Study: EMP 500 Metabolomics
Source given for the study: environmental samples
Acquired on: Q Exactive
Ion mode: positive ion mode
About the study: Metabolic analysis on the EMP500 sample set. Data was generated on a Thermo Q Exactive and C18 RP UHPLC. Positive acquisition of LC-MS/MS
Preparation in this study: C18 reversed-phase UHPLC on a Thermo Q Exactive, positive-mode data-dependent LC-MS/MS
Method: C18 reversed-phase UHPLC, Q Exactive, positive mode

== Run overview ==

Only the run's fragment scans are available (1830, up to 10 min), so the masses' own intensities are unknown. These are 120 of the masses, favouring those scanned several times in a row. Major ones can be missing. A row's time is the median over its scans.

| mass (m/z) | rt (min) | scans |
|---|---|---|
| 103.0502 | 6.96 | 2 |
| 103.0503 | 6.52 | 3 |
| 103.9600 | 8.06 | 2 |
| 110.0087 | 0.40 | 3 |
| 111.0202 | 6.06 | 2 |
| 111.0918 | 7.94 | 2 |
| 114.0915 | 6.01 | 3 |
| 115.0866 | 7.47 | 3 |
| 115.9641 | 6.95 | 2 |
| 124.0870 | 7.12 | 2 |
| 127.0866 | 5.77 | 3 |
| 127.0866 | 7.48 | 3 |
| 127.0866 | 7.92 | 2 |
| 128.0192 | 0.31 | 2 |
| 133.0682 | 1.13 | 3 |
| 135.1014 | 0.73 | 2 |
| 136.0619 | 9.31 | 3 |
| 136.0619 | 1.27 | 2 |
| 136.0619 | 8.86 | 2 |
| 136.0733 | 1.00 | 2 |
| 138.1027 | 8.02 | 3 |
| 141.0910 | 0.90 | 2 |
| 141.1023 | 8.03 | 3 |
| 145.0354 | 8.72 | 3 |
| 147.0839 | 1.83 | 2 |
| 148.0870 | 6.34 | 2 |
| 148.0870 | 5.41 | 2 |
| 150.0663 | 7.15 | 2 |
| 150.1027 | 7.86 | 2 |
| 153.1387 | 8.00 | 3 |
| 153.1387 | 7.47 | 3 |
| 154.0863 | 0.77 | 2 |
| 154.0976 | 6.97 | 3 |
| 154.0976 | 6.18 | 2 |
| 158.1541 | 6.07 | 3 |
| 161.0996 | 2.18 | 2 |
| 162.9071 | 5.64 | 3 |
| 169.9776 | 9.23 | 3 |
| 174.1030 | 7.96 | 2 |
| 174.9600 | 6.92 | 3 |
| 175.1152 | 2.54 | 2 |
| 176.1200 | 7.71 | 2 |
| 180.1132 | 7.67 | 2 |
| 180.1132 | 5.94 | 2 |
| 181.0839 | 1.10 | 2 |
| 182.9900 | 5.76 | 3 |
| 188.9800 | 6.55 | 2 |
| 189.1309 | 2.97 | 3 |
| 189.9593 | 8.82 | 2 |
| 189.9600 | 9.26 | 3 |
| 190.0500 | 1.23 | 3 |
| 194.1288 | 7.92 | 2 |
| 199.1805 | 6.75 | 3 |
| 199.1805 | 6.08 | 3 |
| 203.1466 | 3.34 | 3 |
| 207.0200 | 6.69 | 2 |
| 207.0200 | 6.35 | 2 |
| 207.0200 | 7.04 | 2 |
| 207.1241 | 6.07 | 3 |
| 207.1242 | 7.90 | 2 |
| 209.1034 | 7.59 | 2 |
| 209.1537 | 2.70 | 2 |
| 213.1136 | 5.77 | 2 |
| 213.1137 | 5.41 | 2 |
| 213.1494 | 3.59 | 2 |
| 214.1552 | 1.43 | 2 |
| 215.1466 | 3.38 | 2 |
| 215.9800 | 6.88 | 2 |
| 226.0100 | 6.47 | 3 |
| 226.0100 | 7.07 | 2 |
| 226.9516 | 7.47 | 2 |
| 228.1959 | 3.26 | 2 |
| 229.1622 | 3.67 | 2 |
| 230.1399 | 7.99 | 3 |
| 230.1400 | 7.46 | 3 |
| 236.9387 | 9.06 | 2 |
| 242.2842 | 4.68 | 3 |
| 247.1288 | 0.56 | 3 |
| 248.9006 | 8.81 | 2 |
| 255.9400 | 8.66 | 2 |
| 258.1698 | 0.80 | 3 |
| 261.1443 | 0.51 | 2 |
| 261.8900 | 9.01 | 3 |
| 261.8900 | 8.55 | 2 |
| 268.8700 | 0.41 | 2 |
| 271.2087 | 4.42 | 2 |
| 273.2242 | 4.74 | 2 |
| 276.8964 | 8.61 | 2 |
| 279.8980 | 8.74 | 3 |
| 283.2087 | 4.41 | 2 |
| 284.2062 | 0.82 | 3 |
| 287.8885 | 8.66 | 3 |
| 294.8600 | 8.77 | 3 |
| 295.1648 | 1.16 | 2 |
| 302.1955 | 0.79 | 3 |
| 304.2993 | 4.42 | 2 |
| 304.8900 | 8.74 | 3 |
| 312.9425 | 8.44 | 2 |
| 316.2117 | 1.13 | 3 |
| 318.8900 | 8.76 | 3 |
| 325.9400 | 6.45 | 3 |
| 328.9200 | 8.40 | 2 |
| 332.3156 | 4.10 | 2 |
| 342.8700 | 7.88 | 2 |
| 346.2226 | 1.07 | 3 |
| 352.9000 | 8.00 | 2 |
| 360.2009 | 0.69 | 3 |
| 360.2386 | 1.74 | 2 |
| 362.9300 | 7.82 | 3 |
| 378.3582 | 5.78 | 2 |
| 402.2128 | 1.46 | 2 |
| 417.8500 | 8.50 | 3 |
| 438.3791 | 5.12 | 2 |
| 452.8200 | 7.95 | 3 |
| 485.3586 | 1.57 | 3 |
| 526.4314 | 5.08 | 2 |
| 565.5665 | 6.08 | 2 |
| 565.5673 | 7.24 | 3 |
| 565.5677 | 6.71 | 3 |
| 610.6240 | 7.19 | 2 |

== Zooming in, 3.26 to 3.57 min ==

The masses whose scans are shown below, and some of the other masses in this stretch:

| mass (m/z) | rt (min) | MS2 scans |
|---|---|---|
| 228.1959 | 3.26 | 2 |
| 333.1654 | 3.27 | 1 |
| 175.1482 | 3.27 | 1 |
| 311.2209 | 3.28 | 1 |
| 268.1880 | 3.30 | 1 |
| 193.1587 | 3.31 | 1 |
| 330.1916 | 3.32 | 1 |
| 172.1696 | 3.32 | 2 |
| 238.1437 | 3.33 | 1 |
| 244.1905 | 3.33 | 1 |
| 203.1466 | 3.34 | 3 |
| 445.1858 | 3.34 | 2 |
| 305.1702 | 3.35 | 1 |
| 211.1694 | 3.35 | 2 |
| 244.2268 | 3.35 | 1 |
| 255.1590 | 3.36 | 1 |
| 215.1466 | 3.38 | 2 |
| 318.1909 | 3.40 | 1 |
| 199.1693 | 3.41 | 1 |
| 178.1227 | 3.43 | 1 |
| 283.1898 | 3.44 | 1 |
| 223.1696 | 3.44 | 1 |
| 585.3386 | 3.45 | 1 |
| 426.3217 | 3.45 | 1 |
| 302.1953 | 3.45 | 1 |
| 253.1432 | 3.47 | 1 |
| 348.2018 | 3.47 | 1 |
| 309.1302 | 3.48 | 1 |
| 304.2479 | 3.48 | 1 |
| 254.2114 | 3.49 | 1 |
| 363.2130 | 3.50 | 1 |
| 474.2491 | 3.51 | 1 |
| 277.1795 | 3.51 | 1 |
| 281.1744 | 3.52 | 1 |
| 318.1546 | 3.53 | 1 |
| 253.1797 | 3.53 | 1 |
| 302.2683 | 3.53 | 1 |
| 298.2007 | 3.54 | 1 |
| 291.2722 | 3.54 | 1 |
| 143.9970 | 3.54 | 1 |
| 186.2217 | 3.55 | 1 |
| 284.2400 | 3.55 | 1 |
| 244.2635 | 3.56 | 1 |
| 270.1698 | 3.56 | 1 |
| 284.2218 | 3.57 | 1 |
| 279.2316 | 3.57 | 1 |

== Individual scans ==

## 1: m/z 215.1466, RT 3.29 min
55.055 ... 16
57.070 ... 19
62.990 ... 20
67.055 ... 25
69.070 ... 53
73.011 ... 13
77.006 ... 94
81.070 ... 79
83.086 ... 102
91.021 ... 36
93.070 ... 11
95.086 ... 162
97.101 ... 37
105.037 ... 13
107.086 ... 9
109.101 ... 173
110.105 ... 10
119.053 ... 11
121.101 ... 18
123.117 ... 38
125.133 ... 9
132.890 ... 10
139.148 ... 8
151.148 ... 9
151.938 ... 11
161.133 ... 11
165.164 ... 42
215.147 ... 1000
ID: Likely formula C12H22OS ([M+H]+, ion C12H23OS+). (p = 0.90).
Peaks:
  55.055: C4H7+ (C8H16OS lost)
  57.070: C4H9+ (C8H14OS lost)
  62.990: CH3OS+ (C11H20 lost)
  67.055: C5H7+ (C7H16OS lost)
  69.070: C5H9+ (C7H14OS lost)
  73.011: C3H5S+ (C9H18O lost)
  77.006: C2H5OS+ (C10H18 lost)
  81.070: C6H9+ (C6H14OS lost)
  83.086: C6H11+ (C6H12OS lost)
  91.021: C3H7OS+ (C9H16 lost)
  93.070: C7H9+
  95.086: C7H11+ (C5H12OS lost)
  97.101: C7H13+ (C5H10OS lost)
  105.037: C4H9OS+ (C8H14 lost)
  107.086: C8H11+
  109.101: C8H13+ (C4H10OS lost)
  119.053: C5H11OS+ (C7H12 lost)
  121.101: C9H13+
  123.117: C9H15+ (C3H8OS lost)
  125.133: C9H17+ (C3H6OS lost)
  139.148: C10H19+ (C2H4OS lost)
  151.148: C11H19+ (CH4OS lost)
  161.133: C12H17+
  165.164: C12H21+ (H2OS lost)
  215.147: C12H23OS+ (precursor)

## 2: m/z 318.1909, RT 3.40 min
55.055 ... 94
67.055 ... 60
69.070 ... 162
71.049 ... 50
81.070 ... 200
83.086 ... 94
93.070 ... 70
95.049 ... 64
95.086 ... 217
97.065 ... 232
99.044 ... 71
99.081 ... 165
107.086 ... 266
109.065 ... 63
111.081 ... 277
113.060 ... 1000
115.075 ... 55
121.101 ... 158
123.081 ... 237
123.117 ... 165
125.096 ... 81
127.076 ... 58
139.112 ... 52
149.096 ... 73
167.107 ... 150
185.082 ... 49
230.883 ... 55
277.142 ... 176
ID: Likely formula C15H24O6 ([M+NH4]+, ion C15H28NO6+). (p = 0.93).
Peaks:
  55.055: C4H7+
  67.055: C5H7+
  69.070: C5H9+
  71.049: C4H7O+
  81.070: C6H9+
  83.086: C6H11+
  93.070: C7H9+
  95.049: C6H7O+
  95.086: C7H11+
  97.065: C6H9O+
  99.044: C5H7O2+
  99.081: C6H11O+
  107.086: C8H11+
  109.065: C7H9O+
  111.081: C7H11O+
  113.060: C6H9O2+
  115.075: C6H11O2+
  121.101: C9H13+ (C6H15NO6 lost)
  123.081: C8H11O+ (C7H17NO5 lost)
  123.117: C9H15+ (C6H13NO6 lost)
  125.096: C8H13O+ (C7H15NO5 lost)
  127.076: C7H11O2+ (C8H17NO4 lost)
  139.112: C9H15O+ (C6H13NO5 lost)
  149.096: C10H13O+
  167.107: C10H15O2+ (C5H13NO4 lost)
  185.082: C9H13O4+ (C6H15NO2 lost)

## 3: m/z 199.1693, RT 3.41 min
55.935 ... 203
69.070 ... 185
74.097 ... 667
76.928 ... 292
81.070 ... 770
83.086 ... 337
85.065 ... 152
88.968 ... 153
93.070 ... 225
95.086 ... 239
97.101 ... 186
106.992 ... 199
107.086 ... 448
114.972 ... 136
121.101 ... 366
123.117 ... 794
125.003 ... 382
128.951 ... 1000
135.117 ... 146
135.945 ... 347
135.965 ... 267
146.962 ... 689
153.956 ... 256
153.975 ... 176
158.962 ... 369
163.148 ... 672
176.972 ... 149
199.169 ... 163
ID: Ion formula C12H23O2+; adduct and structure open. Some main peaks are unassigned, so the spectrum may be mixed.

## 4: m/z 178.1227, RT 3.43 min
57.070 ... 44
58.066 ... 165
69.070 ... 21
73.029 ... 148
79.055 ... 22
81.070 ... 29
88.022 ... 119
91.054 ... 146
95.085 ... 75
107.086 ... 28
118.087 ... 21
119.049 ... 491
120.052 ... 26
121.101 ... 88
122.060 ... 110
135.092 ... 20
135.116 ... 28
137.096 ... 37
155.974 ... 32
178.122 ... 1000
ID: Likely formula C11H16NO ([M]+, ion C11H16NO+). (p = 0.83).
Peaks:
  57.070: C4H9+ (C7H7NO lost)
  58.066: C3H8N+ (C8H8O lost)
  69.070: C5H9+ (C6H7NO lost)
  79.055: C6H7+ (C5H9NO lost)
  81.070: C6H9+ (C5H7NO lost)
  91.054: C7H7+ (C4H9NO lost)
  95.085: C7H11+ (C4H5NO lost)
  107.086: C8H11+ (C3H5NO lost)
  119.049: C8H7O+ (C3H9N lost)
  121.101: C9H13+ (C2H3NO lost)
  122.060: C7H8NO+ (C4H8 lost)
  137.096: C9H13O+ (C2H3N lost)
  178.122: C11H16NO+ (precursor)
Possible structures for C11H16NO [M]+ (probability):
  24% (2-formylphenyl)methyl-trimethylazanium, C[N+](C)(C)Cc1ccccc1C=O
  14% trimethyl(phenacyl)azanium, C[N+](C)(C)CC(=O)c1ccccc1
  12% (3-formylphenyl)methyl-trimethylazanium, C[N+](C)(C)Cc1cccc(C=O)c1
  10% (4-formylphenyl)methyl-trimethylazanium, C[N+](C)(C)Cc1ccc(C=O)cc1
  40% not listed

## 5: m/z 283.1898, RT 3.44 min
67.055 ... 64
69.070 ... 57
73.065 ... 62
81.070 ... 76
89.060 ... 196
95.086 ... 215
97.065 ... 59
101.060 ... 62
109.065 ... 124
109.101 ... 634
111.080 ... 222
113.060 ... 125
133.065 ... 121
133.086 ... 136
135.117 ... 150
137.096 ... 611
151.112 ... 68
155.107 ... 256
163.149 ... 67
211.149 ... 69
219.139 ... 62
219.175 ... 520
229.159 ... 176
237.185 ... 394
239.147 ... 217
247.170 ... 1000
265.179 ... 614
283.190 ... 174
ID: Ion formula C16H27O4+; adduct and structure open. (p = 0.99).
Peaks:
  67.055: C5H7+
  69.070: C5H9+
  73.065: C4H9O+
  81.070: C6H9+
  95.086: C7H11+ (C9H16O4 lost)
  97.065: C6H9O+ (C10H18O3 lost)
  101.060: C5H9O2+ (C11H18O2 lost)
  109.065: C7H9O+ (C9H18O3 lost)
  109.101: C8H13+ (C8H14O4 lost)
  111.080: C7H11O+ (C9H16O3 lost)
  113.060: C6H9O2+ (C10H18O2 lost)
  133.065: C9H9O+
  135.117: C10H15+ (C6H12O4 lost)
  137.096: C9H13O+ (C7H14O3 lost)
  151.112: C10H15O+ (C6H12O3 lost)
  155.107: C9H15O2+ (C7H12O2 lost)
  163.149: C12H19+ (C4H8O4 lost)
  211.149: C16H19+
  219.139: C14H19O2+
  219.175: C15H23O+ (CH2O2 + H2O lost)
  229.159: C16H21O+ (3 H2O lost)
  237.185: C15H25O2+ (CH2O2 lost)
  247.170: C16H23O2+ (2 H2O lost)
  265.179: C16H25O3+ (H2O lost)
  283.190: C16H27O4+ (precursor)

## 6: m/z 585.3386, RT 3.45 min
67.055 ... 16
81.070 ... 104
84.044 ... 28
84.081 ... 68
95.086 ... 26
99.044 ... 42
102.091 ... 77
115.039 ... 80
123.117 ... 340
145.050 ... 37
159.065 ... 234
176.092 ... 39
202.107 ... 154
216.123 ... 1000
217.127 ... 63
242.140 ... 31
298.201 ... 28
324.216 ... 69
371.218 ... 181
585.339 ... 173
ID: Ion formula probably C29H49N2O10+. (p = 0.58).
Peaks:
  81.070: C6H9+
  84.081: C5H10N+
  99.044: C5H7O2+
  102.091: C5H12NO+
  115.039: C5H7O3+
  123.117: C9H15+
  159.065: C7H11O4+
  202.107: C9H16NO4+
  216.123: C10H18NO4+
  324.216: C18H30NO4+
  371.218: C18H31N2O6+
  585.339: C29H49N2O10+ (precursor)

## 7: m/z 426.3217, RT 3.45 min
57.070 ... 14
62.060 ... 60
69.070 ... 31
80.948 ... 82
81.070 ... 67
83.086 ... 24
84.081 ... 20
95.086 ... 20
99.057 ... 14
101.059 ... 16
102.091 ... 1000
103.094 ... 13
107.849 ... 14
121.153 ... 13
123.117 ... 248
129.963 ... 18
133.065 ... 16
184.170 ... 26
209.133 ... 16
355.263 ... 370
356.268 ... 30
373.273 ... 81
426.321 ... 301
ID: Likely formula C24H43NO5 ([M+H]+, ion C24H44NO5+). (p = 0.74).
Peaks:
  62.060: C2H8NO+
  81.070: C6H9+
  102.091: C5H12NO+
  123.117: C9H15+
  355.263: C24H35O2+
  373.273: C24H37O3+ (2 H2O + NH3 lost)
  426.321: C24H44NO5+ (precursor)

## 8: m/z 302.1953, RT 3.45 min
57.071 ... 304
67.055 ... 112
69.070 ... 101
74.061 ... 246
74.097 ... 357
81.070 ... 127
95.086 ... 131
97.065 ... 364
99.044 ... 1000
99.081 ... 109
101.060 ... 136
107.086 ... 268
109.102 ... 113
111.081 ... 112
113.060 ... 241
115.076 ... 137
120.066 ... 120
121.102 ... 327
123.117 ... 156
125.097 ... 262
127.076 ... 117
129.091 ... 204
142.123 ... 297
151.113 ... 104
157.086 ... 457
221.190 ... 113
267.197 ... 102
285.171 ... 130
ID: Ion formula probably C15H28NO5+. (p = 0.83).
Peaks:
  57.071: C4H9+
  67.055: C5H7+
  69.070: C5H9+
  74.061: C3H8NO+
  74.097: C4H12N+
  81.070: C6H9+
  95.086: C7H11+
  97.065: C6H9O+
  99.044: C5H7O2+
  99.081: C6H11O+
  101.060: C5H9O2+
  107.086: C8H11+ (C7H17NO5 lost)
  109.102: C8H13+ (C7H15NO5 lost)
  111.081: C7H11O+ (C8H17NO4 lost)
  113.060: C6H9O2+ (C9H19NO3 lost)
  115.076: C6H11O2+ (C9H17NO3 lost)
  120.066: C4H10NO3+ (C11H18O2 lost)
  121.102: C9H13+ (C6H15NO5 lost)
  123.117: C9H15+ (C6H13NO5 lost)
  125.097: C8H13O+ (C7H15NO4 lost)
  127.076: C7H11O2+ (C8H17NO3 lost)
  129.091: C7H13O2+ (C8H15NO3 lost)
  142.123: C8H16NO+ (C7H12O4 lost)
  151.113: C10H15O+ (C5H13NO4 lost)
  157.086: C8H13O3+ (C7H15NO2 lost)
  285.171: C15H25O5+ (NH3 lost)

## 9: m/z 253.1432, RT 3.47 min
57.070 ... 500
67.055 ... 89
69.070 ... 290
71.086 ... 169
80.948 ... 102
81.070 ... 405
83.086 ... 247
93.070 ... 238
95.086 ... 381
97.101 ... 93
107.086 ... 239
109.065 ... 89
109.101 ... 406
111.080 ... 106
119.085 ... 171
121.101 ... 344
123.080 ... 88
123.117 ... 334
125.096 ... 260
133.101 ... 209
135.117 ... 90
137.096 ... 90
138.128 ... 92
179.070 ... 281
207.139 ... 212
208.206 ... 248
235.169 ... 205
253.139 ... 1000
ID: Neutral losses: CH2O2 to 207.139, C5H8O4 to 121.101, C6H10O4 to 107.086. Fragments with one fitting formula: 137.096 C9H13O+, 135.117 C10H15+, 133.101 C10H13+, 123.117 C9H15+, 121.101 C9H13+, 119.085 C9H11+, 109.101 C8H13+, 107.086 C8H11+, 97.101 C7H13+, 95.086 C7H11+, 93.070 C7H9+, 83.086 C6H11+, 81.070 C6H9+, 71.086 C5H11+, 69.070 C5H9+, 67.055 C5H7+, 57.070 C4H9+.

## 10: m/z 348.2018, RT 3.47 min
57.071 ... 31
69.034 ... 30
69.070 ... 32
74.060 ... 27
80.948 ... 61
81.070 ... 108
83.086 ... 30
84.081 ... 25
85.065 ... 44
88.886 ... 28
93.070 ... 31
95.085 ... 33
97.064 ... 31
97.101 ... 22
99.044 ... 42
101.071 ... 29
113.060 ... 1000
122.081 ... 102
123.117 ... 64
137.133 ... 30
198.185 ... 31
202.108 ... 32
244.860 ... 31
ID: Likely formula C16H26O7 ([M+NH4]+, ion C16H30NO7+). (p = 0.78).
Peaks:
  81.070: C6H9+
  85.065: C5H9O+
  99.044: C5H7O2+
  113.060: C6H9O2+
  123.117: C9H15+
Possible structures for C16H26O7 [M+NH4]+ (probability):
  51% Tetraethylene glycol dimethacrylate, C=C(C)C(=O)OCCOCCOCCOCCOC(=O)C(=C)C
  49% not listed

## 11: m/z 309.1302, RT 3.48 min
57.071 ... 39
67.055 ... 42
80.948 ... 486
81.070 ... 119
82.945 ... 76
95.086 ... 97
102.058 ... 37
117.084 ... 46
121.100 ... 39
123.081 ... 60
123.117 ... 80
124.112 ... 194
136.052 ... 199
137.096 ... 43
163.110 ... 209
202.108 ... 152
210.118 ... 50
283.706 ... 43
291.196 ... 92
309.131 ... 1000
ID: Ion formula probably C14H22NaO6+. The call may need more than this one scan.

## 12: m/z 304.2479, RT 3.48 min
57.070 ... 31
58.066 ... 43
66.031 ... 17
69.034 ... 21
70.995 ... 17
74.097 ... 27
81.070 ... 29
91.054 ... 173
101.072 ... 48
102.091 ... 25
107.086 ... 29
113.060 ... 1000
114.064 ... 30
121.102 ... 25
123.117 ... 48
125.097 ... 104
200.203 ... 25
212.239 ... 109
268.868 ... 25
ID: Ion formula probably C16H34NO4+. (p = 0.63).
Peaks:
  58.066: C3H8N+
  91.054: C7H7+
  113.060: C6H9O2+
  123.117: C9H15+
  125.097: C8H13O+
  212.239: C14H30N+ (C2H4O4 lost)

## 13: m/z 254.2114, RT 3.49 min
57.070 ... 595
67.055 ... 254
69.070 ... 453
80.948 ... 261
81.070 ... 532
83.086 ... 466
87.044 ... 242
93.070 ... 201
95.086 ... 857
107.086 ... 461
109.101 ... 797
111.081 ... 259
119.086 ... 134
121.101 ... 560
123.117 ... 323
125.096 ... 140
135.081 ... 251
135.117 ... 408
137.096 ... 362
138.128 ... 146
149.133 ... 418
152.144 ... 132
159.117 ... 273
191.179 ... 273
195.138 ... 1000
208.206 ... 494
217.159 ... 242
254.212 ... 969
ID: Ion formula C15H28NO2+; adduct and structure open. (p = 1.00).
Peaks:
  57.070: C4H9+ (C11H19NO2 lost)
  67.055: C5H7+ (C10H21NO2 lost)
  69.070: C5H9+ (C10H19NO2 lost)
  81.070: C6H9+ (C9H19NO2 lost)
  83.086: C6H11+ (C9H17NO2 lost)
  87.044: C4H7O2+ (C11H21N lost)
  93.070: C7H9+ (C8H19NO2 lost)
  95.086: C7H11+ (C8H17NO2 lost)
  107.086: C8H11+ (C7H17NO2 lost)
  109.101: C8H13+ (C7H15NO2 lost)
  111.081: C7H11O+ (C8H17NO lost)
  119.086: C9H11+
  121.101: C9H13+ (C6H15NO2 lost)
  123.117: C9H15+ (C6H13NO2 lost)
  125.096: C8H13O+ (C7H15NO lost)
  135.081: C9H11O+
  135.117: C10H15+ (C5H13NO2 lost)
  137.096: C9H13O+ (C6H15NO lost)
  149.133: C11H17+ (C4H11NO2 lost)
  152.144: C10H18N+ (C5H10O2 lost)
  159.117: C12H15+
  191.179: C14H23+ (CH5NO2 lost)
  195.138: C12H19O2+ (C3H9N lost)
  208.206: C14H26N+ (CH2O2 lost)
  254.212: C15H28NO2+ (precursor)

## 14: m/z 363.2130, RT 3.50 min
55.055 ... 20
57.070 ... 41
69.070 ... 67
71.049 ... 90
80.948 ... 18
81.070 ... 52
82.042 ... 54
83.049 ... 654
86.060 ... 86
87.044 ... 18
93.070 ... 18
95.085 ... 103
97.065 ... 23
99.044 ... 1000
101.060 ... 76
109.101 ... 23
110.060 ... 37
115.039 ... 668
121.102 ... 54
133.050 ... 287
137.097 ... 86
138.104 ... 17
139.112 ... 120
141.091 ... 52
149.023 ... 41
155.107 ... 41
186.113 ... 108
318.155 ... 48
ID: Ion formula probably C19H32NaO5+. This ion alone may not settle the call. (p = 0.61).
Peaks:
  57.070: C4H9+
  69.070: C5H9+
  71.049: C4H7O+
  81.070: C6H9+
  83.049: C5H7O+
  95.085: C7H11+
  99.044: C5H7O2+
  101.060: C5H9O2+
  115.039: C5H7O3+
  121.102: C9H13+
  133.050: C5H9O4+
  137.097: C9H13O+
  139.112: C9H15O+
  141.091: C8H13O2+
  149.023: C8H5O3+
  155.107: C9H15O2+

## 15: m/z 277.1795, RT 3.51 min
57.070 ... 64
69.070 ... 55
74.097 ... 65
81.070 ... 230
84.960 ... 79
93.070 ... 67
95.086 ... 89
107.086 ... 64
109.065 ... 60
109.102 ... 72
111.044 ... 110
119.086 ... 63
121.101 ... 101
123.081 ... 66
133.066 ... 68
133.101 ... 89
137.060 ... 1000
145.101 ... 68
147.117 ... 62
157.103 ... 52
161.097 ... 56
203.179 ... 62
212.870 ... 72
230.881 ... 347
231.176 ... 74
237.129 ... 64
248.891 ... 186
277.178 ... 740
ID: Likely formula C17H24O3 ([M+H]+, ion C17H25O3+). (p = 0.74).
Peaks:
  57.070: C4H9+
  69.070: C5H9+
  81.070: C6H9+ (C11H16O3 lost)
  93.070: C7H9+ (C10H16O3 lost)
  95.086: C7H11+ (C10H14O3 lost)
  107.086: C8H11+ (C9H14O3 lost)
  109.065: C7H9O+ (C10H16O2 lost)
  109.102: C8H13+ (C9H12O3 lost)
  111.044: C6H7O2+ (C11H18O lost)
  119.086: C9H11+ (C8H14O3 lost)
  121.101: C9H13+ (C8H12O3 lost)
  123.081: C8H11O+ (C9H14O2 lost)
  133.066: C9H9O+ (C8H16O2 lost)
  133.101: C10H13+ (C7H12O3 lost)
  137.060: C8H9O2+ (C9H16O lost)
  145.101: C11H13+ (C6H12O3 lost)
  147.117: C11H15+ (C6H10O3 lost)
  161.097: C11H13O+ (C6H12O2 lost)
  203.179: C15H23+ (C2H2O3 lost)
  231.176: C16H23O+ (CH2O2 lost)
  277.178: C17H25O3+ (precursor)

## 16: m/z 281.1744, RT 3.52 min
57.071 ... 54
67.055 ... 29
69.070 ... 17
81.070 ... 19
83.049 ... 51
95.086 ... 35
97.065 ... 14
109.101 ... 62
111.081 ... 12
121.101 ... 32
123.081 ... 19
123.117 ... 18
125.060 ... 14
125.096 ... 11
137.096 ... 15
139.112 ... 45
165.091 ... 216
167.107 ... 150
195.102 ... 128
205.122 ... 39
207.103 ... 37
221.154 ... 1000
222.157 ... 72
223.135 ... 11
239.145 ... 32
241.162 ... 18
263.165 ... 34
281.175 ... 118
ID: Likely formula C16H24O4 ([M+H]+, ion C16H25O4+). (p = 0.82).
Peaks:
  57.071: C4H9+
  83.049: C5H7O+ (C11H18O3 lost)
  109.101: C8H13+ (C8H12O4 lost)
  139.112: C9H15O+ (C7H10O3 lost)
  165.091: C10H13O2+ (C6H12O2 lost)
  167.107: C10H15O2+ (C6H10O2 lost)
  195.102: C11H15O3+ (C5H10O lost)
  221.154: C14H21O2+ (C2H4O2 lost)
  281.175: C16H25O4+ (precursor)

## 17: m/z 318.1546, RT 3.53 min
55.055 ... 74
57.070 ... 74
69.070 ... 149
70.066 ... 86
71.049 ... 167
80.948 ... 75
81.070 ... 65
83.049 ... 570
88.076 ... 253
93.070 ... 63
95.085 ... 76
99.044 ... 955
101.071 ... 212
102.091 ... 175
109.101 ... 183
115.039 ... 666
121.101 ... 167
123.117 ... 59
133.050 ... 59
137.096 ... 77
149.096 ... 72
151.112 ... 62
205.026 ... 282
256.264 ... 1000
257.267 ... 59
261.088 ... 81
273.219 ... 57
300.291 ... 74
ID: Ion formula probably C14H24NO7+. (p = 0.65).
Peaks:
  55.055: C4H7+
  57.070: C4H9+
  69.070: C5H9+
  71.049: C4H7O+
  81.070: C6H9+
  83.049: C5H7O+
  93.070: C7H9+
  95.085: C7H11+
  99.044: C5H7O2+
  109.101: C8H13+
  115.039: C5H7O3+
  121.101: C9H13+ (C5H11NO7 lost)
  123.117: C9H15+ (C5H9NO7 lost)
  133.050: C5H9O4+ (C9H15NO3 lost)
  137.096: C9H13O+ (C5H11NO6 lost)
  149.096: C10H13O+ (C4H11NO6 lost)
  151.112: C10H15O+ (C4H9NO6 lost)

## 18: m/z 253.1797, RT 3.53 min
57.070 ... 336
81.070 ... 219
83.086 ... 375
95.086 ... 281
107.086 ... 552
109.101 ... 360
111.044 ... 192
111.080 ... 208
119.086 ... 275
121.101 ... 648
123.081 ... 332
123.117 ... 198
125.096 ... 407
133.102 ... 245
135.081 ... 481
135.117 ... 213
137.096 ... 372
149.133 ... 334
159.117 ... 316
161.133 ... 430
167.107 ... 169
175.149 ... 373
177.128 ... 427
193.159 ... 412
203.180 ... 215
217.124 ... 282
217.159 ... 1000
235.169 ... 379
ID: Ion formula C15H25O3+; adduct and structure open. (p = 1.00).
Peaks:
  57.070: C4H9+ (C11H16O3 lost)
  81.070: C6H9+ (C9H16O3 lost)
  83.086: C6H11+ (C9H14O3 lost)
  95.086: C7H11+ (C8H14O3 lost)
  107.086: C8H11+ (C7H14O3 lost)
  109.101: C8H13+ (C7H12O3 lost)
  111.044: C6H7O2+ (C9H18O lost)
  111.080: C7H11O+ (C8H14O2 lost)
  119.086: C9H11+ (C6H14O3 lost)
  121.101: C9H13+ (C6H12O3 lost)
  123.081: C8H11O+ (C7H14O2 lost)
  123.117: C9H15+ (C6H10O3 lost)
  125.096: C8H13O+ (C7H12O2 lost)
  133.102: C10H13+ (C5H12O3 lost)
  135.081: C9H11O+ (C6H14O2 lost)
  135.117: C10H15+ (C5H10O3 lost)
  137.096: C9H13O+ (C6H12O2 lost)
  149.133: C11H17+ (C4H8O3 lost)
  159.117: C12H15+
  161.133: C12H17+ (C3H8O3 lost)
  167.107: C10H15O2+ (C5H10O lost)
  175.149: C13H19+ (C2H6O3 lost)
  177.128: C12H17O+ (C3H8O2 lost)
  193.159: C13H21O+ (C2H4O2 lost)
  217.159: C15H21O+ (2 H2O lost)
  235.169: C15H23O2+ (H2O lost)

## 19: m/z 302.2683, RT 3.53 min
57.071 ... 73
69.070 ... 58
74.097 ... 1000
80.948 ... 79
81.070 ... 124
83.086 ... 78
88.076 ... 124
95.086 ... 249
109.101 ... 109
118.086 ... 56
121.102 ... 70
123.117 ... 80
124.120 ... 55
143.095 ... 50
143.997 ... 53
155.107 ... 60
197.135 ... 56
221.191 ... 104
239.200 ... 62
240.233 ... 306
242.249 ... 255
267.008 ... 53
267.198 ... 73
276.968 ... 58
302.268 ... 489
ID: Ion formula C17H36NO3+; adduct and structure open. (p = 0.98).
Peaks:
  57.071: C4H9+
  69.070: C5H9+
  74.097: C4H12N+
  81.070: C6H9+
  83.086: C6H11+
  88.076: C4H10NO+
  95.086: C7H11+
  109.101: C8H13+
  118.086: C5H12NO2+ (C12H24O lost)
  121.102: C9H13+
  123.117: C9H15+
  155.107: C9H15O2+
  221.191: C15H25O+
  239.200: C15H27O2+
  240.233: C15H30NO+ (C2H6O2 lost)
  242.249: C15H32NO+ (C2H4O2 lost)
  302.268: C17H36NO3+ (precursor)

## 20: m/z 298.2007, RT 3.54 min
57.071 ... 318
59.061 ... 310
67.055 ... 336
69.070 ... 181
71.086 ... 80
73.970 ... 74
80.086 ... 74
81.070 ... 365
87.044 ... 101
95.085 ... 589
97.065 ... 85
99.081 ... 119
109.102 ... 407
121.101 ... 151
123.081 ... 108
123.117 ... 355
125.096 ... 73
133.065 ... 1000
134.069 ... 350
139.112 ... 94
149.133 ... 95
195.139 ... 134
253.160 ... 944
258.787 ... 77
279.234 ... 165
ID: Ion formula probably C16H28NO4+. (p = 0.63).
Peaks:
  57.071: C4H9+
  67.055: C5H7+
  69.070: C5H9+
  71.086: C5H11+
  81.070: C6H9+
  87.044: C4H7O2+
  95.085: C7H11+
  97.065: C6H9O+
  99.081: C6H11O+ (C10H17NO3 lost)
  109.102: C8H13+ (C8H15NO4 lost)
  121.101: C9H13+ (C7H15NO4 lost)
  123.081: C8H11O+ (C8H17NO3 lost)
  123.117: C9H15+ (C7H13NO4 lost)
  125.096: C8H13O+ (C8H15NO3 lost)
  133.065: C9H9O+
  139.112: C9H15O+ (C7H13NO3 lost)
  149.133: C11H17+ (C5H11NO4 lost)

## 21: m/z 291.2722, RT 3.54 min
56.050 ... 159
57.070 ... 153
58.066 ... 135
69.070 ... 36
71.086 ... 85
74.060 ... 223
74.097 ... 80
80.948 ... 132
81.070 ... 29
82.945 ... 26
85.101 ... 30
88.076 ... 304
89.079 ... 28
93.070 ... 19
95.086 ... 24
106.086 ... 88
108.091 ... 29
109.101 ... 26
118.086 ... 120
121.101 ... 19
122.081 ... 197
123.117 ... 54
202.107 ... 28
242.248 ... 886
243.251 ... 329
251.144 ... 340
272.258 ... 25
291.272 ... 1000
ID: Ion formula probably C16H36NO3+. The selected precursor is its M+1 isotope peak. (p = 0.87)

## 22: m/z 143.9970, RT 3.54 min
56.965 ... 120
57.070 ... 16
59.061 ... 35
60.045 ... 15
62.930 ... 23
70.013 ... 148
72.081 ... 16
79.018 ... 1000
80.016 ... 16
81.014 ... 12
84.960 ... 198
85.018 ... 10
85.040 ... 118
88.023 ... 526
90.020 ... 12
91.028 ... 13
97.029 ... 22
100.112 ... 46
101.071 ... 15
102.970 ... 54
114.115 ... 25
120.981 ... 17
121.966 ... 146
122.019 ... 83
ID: Fragments with one fitting formula: 79.018 C5H3O+.

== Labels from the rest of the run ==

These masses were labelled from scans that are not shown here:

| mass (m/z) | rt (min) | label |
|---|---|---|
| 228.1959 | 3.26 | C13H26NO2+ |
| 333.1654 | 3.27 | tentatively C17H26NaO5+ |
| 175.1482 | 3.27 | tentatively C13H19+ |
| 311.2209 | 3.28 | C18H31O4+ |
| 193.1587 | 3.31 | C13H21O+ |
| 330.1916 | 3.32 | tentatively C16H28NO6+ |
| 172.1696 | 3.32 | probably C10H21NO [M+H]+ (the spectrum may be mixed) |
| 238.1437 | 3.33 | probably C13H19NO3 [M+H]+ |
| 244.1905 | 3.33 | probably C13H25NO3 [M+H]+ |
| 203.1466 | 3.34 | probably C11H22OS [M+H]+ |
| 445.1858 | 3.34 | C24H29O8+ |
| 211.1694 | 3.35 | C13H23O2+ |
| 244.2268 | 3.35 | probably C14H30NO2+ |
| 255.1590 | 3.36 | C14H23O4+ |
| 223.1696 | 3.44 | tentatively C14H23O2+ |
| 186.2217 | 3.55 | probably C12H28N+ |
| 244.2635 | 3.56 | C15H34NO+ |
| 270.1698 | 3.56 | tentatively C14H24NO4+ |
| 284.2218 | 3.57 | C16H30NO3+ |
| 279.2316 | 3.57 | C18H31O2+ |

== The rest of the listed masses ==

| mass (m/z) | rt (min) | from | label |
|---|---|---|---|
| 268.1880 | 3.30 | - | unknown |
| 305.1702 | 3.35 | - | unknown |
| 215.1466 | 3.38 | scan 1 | probably C12H22OS [M+H]+ |
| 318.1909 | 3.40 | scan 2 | probably C15H24O6 [M+NH4]+ |
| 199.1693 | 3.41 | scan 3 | probably C12H23O2+ (the spectrum may be mixed) |
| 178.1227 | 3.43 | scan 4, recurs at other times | probably C11H16NO [M]+ (perhaps background, or a peak's tail) |
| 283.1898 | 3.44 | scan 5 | C16H27O4+ |
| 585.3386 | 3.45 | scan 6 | tentatively C29H49N2O10+ |
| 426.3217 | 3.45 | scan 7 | probably C24H43NO5 [M+H]+ |
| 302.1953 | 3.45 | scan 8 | tentatively C15H28NO5+ |
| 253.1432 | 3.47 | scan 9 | unknown |
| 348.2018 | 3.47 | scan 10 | probably C16H26O7 [M+NH4]+ |
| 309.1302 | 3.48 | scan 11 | tentatively C14H22NaO6+ |
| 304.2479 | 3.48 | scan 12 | tentatively C16H34NO4+ |
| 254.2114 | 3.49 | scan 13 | C15H28NO2+ |
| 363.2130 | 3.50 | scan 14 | tentatively C19H32NaO5+ |
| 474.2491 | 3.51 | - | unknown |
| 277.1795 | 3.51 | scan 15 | probably C17H24O3 [M+H]+ |
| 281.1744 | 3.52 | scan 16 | probably C16H24O4 [M+H]+ |
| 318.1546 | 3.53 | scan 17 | tentatively C14H24NO7+ |
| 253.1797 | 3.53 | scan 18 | C15H25O3+ |
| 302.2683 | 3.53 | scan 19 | C17H36NO3+ |
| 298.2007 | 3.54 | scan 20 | tentatively C16H28NO4+ |
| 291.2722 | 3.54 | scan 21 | perhaps an isotope peak of C16H36NO3+ |
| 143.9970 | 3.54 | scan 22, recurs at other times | unknown (perhaps background, or a peak's tail) |
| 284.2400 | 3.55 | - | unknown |